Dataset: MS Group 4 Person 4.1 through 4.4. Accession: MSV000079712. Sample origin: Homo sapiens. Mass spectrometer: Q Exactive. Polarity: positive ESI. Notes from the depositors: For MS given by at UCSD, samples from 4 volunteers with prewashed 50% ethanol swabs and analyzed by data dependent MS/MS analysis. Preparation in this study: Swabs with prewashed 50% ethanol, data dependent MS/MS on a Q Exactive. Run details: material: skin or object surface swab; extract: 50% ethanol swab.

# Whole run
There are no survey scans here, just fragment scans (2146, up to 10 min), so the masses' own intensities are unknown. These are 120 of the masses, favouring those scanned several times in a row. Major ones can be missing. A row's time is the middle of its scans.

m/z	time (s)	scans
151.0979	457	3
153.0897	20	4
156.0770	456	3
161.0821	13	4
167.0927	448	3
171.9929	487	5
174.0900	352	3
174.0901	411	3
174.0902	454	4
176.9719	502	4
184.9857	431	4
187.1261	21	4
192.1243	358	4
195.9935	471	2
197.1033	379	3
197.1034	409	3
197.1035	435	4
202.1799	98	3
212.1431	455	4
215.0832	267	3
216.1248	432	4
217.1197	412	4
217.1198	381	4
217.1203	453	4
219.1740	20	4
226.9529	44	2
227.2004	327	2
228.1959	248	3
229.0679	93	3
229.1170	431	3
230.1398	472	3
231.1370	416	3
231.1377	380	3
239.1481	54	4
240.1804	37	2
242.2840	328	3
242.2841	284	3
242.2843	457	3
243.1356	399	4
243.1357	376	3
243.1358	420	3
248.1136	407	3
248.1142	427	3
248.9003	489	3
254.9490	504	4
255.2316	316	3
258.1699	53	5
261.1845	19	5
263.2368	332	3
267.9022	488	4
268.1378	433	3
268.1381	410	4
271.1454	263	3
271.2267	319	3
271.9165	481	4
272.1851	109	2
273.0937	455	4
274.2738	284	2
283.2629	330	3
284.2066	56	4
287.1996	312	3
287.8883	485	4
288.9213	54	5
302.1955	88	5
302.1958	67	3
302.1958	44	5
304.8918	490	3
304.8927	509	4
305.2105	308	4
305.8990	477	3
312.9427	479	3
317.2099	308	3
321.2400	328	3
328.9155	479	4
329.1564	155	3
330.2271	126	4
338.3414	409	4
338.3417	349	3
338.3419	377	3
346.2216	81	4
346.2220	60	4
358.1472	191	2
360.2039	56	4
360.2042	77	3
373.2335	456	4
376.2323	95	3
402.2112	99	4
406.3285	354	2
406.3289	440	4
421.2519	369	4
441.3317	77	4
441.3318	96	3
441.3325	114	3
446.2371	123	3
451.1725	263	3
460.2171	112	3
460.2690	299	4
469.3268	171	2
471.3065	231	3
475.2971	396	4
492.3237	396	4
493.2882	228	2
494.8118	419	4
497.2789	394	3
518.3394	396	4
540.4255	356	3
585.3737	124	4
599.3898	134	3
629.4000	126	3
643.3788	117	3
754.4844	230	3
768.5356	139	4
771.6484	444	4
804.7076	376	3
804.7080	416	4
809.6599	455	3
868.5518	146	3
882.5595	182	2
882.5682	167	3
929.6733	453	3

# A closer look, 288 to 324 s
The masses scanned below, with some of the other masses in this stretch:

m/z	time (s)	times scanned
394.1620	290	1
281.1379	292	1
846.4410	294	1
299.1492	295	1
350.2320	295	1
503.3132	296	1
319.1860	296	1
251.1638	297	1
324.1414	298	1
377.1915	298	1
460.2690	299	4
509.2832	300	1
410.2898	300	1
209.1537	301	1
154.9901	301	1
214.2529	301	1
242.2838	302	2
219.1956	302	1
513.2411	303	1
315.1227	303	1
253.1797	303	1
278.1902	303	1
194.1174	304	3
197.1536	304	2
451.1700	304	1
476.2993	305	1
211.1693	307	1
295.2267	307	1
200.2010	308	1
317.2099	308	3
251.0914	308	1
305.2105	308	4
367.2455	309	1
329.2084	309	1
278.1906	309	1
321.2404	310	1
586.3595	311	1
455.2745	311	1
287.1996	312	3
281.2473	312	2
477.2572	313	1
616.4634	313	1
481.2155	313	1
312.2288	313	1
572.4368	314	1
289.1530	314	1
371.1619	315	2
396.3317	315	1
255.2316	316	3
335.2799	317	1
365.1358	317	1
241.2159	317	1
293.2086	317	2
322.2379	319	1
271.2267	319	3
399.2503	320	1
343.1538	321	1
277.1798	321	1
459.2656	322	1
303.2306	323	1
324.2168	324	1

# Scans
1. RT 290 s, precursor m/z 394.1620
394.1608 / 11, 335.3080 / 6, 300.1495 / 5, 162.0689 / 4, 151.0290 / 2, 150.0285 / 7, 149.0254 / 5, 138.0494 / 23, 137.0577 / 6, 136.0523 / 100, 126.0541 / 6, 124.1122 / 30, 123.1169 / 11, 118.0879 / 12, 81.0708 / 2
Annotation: Fragments with one fitting formula: 124.1122 C8H14N+.

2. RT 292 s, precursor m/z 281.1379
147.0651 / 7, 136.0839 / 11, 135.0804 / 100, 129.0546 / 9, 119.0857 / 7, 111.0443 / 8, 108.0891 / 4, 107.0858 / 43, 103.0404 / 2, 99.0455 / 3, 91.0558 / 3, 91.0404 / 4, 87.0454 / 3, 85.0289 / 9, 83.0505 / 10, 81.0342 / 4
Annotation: The ion is C15H21O5+. Confidence 0.99.
Possible structures for C15H22O6 [M+H-H2O]+ (probability):
Cc1ccc(C2OC(CO)C(O)C(C(O)CO)O2)cc1C 0.09
Cc1ccc(C2OCC(O)C(C(O)C(O)CO)O2)c(C)c1 0.05
something else 0.86
Peak assignments:
m/z 85.0289 C4H5O2+ (loss of C11H16O3)
m/z 107.0858 C8H11+ (loss of C7H10O5)
m/z 111.0443 C6H7O2+ (loss of C9H14O3)
m/z 119.0857 C9H11+ (loss of C6H10O5)
m/z 129.0546 C6H9O3+ (loss of C9H12O2)
m/z 135.0804 C9H11O+ (loss of C6H10O4)
m/z 147.0651 C6H11O4+ (loss of C9H10O)

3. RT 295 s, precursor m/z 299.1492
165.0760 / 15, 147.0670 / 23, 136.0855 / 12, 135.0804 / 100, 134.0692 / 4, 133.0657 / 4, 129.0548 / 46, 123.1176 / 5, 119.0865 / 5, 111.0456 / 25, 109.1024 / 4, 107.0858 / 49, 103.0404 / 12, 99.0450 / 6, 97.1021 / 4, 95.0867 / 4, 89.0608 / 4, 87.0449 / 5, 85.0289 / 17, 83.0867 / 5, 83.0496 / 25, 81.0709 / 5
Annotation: Likely formula C15H22O6 ([M+H]+, ion C15H23O6+). Confidence 0.96.
Possible structures for C15H22O6 [M+H]+ (probability):
Cc1ccc(C2OCC(O)C(C(O)C(O)CO)O2)cc1C 0.09
Cc1ccc(C2OC(CO)C(O)C(C(O)CO)O2)cc1C 0.08
Cc1ccc(C2OCC(O)C(C(O)C(O)CO)O2)c(C)c1 0.06
something else 0.77
Peak assignments:
m/z 81.0709 C6H9+
m/z 83.0496 C5H7O+
m/z 85.0289 C4H5O2+
m/z 87.0449 C4H7O2+
m/z 95.0867 C7H11+
m/z 97.1021 C7H13+
m/z 99.0450 C5H7O2+
m/z 107.0858 C8H11+ (loss of C7H12O6)
m/z 109.1024 C8H13+ (loss of C7H10O6)
m/z 119.0865 C9H11+ (loss of C6H12O6)
m/z 129.0548 C6H9O3+ (loss of C9H14O3)
m/z 135.0804 C9H11O+ (loss of C6H12O5)
m/z 165.0760 C6H13O5+ (loss of C9H10O)

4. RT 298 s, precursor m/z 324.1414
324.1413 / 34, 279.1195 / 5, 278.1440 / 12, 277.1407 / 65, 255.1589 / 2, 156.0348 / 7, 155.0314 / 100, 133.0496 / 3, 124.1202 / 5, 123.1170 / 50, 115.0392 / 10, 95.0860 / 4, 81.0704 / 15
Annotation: Likely formula C14H23NO6 ([M+Na]+, ion C14H23NNaO6+). Confidence 0.97. Class: Fatty Acyls.
Peak assignments:
m/z 81.0704 C6H9+
m/z 115.0392 C5H7O3+
m/z 155.0314 C5H8NaO4+ (loss of C9H15NO2)
m/z 324.1413 precursor

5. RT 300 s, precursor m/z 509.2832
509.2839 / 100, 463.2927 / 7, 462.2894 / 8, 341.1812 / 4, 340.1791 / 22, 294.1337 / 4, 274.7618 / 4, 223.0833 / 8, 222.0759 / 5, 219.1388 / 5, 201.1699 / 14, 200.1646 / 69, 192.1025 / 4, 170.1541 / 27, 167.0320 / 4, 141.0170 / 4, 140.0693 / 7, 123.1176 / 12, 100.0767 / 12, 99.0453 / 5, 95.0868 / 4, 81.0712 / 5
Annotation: Fragments with one fitting formula: 170.1541 C10H20NO+.

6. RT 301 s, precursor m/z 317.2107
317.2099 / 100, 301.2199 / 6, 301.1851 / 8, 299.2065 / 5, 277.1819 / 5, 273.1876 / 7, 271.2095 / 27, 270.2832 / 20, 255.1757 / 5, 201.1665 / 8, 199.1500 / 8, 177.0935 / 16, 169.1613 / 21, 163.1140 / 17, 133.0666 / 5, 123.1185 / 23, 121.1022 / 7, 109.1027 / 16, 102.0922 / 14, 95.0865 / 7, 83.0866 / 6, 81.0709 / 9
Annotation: Best ion formula, uncertain: C20H29O3+.

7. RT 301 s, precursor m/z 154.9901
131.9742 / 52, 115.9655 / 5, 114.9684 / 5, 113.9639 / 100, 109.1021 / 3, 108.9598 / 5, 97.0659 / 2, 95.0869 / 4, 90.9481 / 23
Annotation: Likely iron adduct ion: FeC4H7N2O+. Confidence 0.92.

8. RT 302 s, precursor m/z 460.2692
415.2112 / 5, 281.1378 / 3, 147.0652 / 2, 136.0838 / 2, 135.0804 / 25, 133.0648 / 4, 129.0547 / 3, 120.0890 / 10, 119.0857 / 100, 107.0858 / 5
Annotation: Fragments with one fitting formula: 135.0804 C9H11O+, 119.0857 C9H11+.

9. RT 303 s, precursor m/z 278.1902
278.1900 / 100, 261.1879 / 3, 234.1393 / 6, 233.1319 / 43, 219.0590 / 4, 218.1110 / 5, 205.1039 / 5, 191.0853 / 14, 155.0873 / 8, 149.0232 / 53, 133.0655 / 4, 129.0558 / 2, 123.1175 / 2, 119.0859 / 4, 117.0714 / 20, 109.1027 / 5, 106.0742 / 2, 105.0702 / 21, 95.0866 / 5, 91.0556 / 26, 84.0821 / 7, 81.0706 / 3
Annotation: The ion is C20H24N+. A better scan would help confirm this.

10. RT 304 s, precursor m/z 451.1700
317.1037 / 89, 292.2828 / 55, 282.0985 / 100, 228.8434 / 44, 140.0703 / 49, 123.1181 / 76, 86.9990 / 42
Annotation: Best ion formula, uncertain: C24H28NaO7+. This ion alone may not settle the call.

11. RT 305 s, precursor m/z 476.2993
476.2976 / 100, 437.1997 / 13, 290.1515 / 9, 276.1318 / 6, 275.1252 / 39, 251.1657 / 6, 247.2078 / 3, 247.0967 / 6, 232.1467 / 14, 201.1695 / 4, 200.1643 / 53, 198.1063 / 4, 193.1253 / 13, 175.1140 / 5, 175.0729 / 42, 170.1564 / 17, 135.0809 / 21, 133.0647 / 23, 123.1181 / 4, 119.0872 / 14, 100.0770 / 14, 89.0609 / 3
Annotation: Likely formula C25H43NO6 ([M+Na]+, ion C25H43NNaO6+). This ion alone may not settle the call. Confidence 0.70.
Peak assignments:
m/z 133.0647 C9H9O+
m/z 135.0809 C9H11O+
m/z 175.0729 C9H12NaO2+
m/z 200.1643 C11H22NO2+
m/z 232.1467 C15H20O2+•
m/z 247.0967 C14H15O4+
m/z 251.1657 C15H23O3+
m/z 275.1252 C14H20NaO4+
m/z 476.2976 precursor

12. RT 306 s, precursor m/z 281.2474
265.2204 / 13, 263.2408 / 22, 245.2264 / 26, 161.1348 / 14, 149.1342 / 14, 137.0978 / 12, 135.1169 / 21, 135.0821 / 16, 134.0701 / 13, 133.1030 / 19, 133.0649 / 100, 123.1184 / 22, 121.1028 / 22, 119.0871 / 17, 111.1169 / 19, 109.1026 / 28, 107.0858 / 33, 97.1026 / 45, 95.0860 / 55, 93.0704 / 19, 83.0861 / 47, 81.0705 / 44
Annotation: The ion is C18H33O2+.

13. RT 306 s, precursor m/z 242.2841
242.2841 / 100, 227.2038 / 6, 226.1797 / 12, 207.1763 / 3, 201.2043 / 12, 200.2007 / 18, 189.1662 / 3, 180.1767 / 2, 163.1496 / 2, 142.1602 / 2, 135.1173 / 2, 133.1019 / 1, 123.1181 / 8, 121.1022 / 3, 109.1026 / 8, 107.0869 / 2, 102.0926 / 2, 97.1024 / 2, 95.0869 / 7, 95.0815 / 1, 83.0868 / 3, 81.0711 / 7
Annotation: Best ion formula, uncertain: C16H36N+. A better scan would help confirm this.

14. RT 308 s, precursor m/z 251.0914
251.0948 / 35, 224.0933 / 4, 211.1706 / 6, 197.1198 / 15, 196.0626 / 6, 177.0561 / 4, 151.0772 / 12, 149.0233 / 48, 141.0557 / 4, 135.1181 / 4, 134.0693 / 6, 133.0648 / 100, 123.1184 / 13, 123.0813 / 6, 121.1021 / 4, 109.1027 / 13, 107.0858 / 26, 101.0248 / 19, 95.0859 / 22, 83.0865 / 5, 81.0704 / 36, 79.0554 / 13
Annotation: Likely formula C13H14O5 ([M+H]+, ion C13H15O5+). Confidence 0.78.
Peak assignments:
m/z 81.0704 C6H9+ (loss of C7H6O5)
m/z 83.0865 C6H11+ (loss of C7H4O5)
m/z 95.0859 C7H11+ (loss of C6H4O5)
m/z 107.0858 C8H11+ (loss of C5H4O5)
m/z 121.1021 C9H13+ (loss of C4H2O5)
m/z 123.0813 C8H11O+ (loss of C5H4O4)
m/z 133.0648 C9H9O+ (loss of C4H6O4)
m/z 141.0557 C7H9O3+ (loss of C6H6O2)
m/z 149.0233 C8H5O3+ (loss of C5H10O2)
m/z 251.0948 precursor

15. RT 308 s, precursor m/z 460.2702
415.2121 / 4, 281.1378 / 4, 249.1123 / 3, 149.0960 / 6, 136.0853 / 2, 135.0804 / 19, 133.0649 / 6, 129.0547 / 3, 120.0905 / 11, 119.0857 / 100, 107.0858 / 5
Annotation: Fragments with one fitting formula: 119.0857 C9H11+. Candidate ion formulas, none certain: C26H38NO6+ 0.25. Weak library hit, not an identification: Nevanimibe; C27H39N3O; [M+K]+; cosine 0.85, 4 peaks.

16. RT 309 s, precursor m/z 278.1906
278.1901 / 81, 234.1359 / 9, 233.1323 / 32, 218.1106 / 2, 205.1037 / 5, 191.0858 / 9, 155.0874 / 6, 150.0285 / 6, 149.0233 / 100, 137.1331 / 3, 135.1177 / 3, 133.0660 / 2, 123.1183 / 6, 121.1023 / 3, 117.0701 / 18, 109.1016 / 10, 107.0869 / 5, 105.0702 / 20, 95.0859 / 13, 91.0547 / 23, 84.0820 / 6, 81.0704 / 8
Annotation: The ion is C20H24N+. Confidence 1.00. Class: Dibenzocycloheptenes.
Peak assignments:
m/z 81.0704 C6H9+ (loss of C14H15N)
m/z 91.0547 C7H7+ (loss of C13H17N)
m/z 95.0859 C7H11+ (loss of C13H13N)
m/z 105.0702 C8H9+ (loss of C12H15N)
m/z 109.1016 C8H13+ (loss of C12H11N)
m/z 117.0701 C9H9+ (loss of C11H15N)
m/z 191.0858 C15H11+ (loss of C5H13N)
m/z 233.1323 C18H17+ (loss of C2H7N)
m/z 278.1901 precursor

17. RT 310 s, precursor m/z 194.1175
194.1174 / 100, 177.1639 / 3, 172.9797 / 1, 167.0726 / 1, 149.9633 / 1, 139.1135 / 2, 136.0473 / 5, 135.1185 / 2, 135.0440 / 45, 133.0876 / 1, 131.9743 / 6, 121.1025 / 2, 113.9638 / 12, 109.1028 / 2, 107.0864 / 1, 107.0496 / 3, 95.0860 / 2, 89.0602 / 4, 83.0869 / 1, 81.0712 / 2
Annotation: The ion is C11H16NO2+. A better scan would help confirm this. Confidence 0.96.
Peak assignments:
m/z 95.0860 C7H11+ (loss of C4H5NO2)
m/z 107.0496 C7H7O+ (loss of C4H9NO)
m/z 135.0440 C8H7O2+ (loss of C3H9N)
m/z 194.1174 precursor

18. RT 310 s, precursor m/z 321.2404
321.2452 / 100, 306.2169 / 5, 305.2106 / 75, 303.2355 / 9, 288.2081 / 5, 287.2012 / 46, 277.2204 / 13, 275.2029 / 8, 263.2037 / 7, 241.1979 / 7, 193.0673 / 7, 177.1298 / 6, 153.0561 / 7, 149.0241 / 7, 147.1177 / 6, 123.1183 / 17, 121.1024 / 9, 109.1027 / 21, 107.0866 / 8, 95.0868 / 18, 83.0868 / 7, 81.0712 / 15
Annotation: Not annotated.

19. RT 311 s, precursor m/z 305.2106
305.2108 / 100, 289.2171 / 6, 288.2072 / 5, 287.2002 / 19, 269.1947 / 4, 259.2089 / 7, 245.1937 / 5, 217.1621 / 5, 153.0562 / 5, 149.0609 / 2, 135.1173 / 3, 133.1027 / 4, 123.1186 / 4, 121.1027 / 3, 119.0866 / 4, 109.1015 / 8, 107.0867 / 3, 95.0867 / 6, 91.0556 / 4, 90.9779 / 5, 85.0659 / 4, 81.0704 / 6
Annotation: The ion is C19H29O3+.

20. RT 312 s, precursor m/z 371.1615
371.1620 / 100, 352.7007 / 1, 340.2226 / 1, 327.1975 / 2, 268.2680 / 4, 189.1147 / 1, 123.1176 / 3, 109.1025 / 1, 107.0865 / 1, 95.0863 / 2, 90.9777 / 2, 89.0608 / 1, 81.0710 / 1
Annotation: Fragments with one fitting formula: 95.0863 C7H11+.

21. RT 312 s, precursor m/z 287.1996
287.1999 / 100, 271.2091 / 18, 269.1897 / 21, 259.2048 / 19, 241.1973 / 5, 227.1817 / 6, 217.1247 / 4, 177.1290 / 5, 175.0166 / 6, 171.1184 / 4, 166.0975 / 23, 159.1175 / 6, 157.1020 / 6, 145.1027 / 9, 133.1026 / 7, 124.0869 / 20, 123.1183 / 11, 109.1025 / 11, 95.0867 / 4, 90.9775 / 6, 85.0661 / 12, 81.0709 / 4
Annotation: Best ion formula, uncertain: C19H27O2+. This ion alone may not settle the call.

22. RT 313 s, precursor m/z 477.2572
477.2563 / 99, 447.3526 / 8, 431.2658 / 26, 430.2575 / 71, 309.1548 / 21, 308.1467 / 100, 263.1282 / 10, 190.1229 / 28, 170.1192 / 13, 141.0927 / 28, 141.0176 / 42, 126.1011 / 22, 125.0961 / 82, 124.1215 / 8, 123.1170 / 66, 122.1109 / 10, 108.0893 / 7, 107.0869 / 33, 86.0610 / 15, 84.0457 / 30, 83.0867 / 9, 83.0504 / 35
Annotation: Fragments with one fitting formula: 125.0961 C8H13O+.

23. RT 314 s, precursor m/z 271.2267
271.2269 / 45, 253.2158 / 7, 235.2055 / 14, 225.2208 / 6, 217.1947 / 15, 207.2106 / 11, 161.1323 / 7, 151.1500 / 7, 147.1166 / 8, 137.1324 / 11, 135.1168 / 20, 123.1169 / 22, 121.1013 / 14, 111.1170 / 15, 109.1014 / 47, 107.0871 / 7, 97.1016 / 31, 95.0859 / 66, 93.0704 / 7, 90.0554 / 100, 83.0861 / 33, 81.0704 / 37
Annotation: Likely formula C16H30O3 ([M+H]+, ion C16H31O3+). Confidence 0.89.
Peak assignments:
m/z 81.0704 C6H9+ (loss of C10H22O3)
m/z 83.0861 C6H11+ (loss of C10H20O3)
m/z 93.0704 C7H9+
m/z 95.0859 C7H11+ (loss of C9H20O3)
m/z 97.1016 C7H13+ (loss of C9H18O3)
m/z 109.1014 C8H13+ (loss of C8H18O3)
m/z 111.1170 C8H15+ (loss of C8H16O3)
m/z 121.1013 C9H13+
m/z 135.1168 C10H15+
m/z 137.1324 C10H17+ (loss of C6H14O3)
m/z 147.1166 C11H15+
m/z 207.2106 C15H27+ (loss of CH2O2 + H2O)
m/z 217.1947 C16H25+ (loss of 3 H2O)
m/z 225.2208 C15H29O+ (loss of CH2O2)
m/z 235.2055 C16H27O+ (loss of 2 H2O)
m/z 253.2158 C16H29O2+ (loss of H2O)
m/z 271.2269 precursor

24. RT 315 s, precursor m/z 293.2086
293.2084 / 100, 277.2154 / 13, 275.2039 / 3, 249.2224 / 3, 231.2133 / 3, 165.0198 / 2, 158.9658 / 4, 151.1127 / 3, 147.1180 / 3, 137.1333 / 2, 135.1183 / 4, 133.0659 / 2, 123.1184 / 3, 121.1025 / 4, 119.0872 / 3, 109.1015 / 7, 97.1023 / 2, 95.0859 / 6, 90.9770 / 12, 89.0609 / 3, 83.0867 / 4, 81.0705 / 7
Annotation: Comes out with scan 23, and the two masses fit one molecule, C16H30O3, as [M+H]+ there and [M+Na]+ here. The ion is then C16H30NaO3+.

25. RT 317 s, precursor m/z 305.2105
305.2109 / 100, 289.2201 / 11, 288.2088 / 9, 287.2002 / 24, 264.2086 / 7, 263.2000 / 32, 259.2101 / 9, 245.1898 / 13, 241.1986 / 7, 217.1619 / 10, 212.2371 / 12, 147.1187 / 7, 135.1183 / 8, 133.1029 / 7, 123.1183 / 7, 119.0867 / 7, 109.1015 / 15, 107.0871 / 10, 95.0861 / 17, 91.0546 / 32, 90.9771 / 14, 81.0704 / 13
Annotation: The ion is C19H29O3+.

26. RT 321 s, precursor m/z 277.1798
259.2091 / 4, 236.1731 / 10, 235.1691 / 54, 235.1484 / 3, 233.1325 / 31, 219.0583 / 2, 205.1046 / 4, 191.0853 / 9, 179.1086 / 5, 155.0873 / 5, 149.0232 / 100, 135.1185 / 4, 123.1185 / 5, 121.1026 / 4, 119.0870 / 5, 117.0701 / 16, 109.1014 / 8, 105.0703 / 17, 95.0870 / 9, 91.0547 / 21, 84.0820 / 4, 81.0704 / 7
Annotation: Neutral losses: C2H2O to 235.1691. Fragments with one fitting formula: 117.0701 C9H9+, 109.1014 C8H13+, 105.0703 C8H9+, 91.0547 C7H7+, 81.0704 C6H9+.

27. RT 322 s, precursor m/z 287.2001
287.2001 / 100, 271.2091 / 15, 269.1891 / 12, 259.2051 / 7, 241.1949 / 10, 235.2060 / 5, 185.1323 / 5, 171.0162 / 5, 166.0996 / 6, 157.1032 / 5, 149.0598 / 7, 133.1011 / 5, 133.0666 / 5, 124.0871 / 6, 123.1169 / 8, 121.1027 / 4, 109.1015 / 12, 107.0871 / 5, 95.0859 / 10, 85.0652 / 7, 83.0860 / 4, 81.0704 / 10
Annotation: The ion is C19H27O2+. This ion alone may not settle the call.

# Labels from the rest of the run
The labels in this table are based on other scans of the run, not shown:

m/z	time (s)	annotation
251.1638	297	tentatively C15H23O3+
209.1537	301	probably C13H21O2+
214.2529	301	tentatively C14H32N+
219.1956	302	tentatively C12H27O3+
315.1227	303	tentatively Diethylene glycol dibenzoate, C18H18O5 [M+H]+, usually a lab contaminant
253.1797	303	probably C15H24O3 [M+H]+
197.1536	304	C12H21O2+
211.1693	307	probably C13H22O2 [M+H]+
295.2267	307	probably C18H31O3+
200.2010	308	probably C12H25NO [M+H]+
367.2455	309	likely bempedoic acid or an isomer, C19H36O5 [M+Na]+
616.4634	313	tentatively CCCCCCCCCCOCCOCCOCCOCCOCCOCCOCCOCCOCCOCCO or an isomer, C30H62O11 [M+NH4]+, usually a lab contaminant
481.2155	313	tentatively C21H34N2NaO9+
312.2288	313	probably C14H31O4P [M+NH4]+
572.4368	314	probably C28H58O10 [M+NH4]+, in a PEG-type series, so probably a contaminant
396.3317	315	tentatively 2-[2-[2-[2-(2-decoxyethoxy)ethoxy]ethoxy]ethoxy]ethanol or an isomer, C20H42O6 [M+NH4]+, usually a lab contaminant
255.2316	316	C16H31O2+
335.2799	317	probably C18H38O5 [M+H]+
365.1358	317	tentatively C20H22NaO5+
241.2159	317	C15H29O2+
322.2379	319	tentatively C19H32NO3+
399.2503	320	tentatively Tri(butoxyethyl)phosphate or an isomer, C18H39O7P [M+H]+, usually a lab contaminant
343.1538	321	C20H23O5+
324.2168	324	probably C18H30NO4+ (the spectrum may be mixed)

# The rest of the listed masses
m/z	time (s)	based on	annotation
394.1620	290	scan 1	no label
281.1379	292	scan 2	C15H21O5+
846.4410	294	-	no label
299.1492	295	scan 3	probably C15H22O6 [M+H]+
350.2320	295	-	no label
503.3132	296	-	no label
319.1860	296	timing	probably [M+NH4]+ of the molecule that gives 324.1414 (C14H23NO6)
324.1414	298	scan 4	probably C14H23NO6 [M+Na]+
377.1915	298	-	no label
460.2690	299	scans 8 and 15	no label
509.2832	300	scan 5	no label
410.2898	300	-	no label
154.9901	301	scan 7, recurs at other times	probably an iron adduct ion (perhaps background, or a peak's tail)
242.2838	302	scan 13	tentatively C16H36N+
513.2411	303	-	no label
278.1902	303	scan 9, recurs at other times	probably C20H24N+ (perhaps background, or a peak's tail)
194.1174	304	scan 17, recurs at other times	probably C11H16NO2+ (perhaps background, or a peak's tail)
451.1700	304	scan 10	tentatively C24H28NaO7+
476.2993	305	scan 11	probably C25H43NO6 [M+Na]+
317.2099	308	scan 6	tentatively C20H29O3+
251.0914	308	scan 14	probably C13H14O5 [M+H]+
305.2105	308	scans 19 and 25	probably C19H29O3+
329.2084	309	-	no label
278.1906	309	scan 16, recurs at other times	C20H24N+ (perhaps background, or a peak's tail)
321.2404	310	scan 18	no label
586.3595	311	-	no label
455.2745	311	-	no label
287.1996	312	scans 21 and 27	tentatively C19H27O2+
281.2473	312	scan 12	probably C18H33O2+
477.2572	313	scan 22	no label
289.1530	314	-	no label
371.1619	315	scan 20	no label
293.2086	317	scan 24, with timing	probably [M+Na]+ of the molecule that gives 271.2267 (C16H30O3)
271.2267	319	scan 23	probably C16H30O3 [M+H]+
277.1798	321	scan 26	no label
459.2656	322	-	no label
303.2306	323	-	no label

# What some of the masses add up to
- At 298 s, 2 masses probably come from one molecule, C14H23NO6: 324.1414 [M+Na]+ and 319.1860 [M+NH4]+.
- At 319 s, 2 masses probably come from one molecule, C16H30O3: 271.2267 [M+H]+ and 293.2086 [M+Na]+.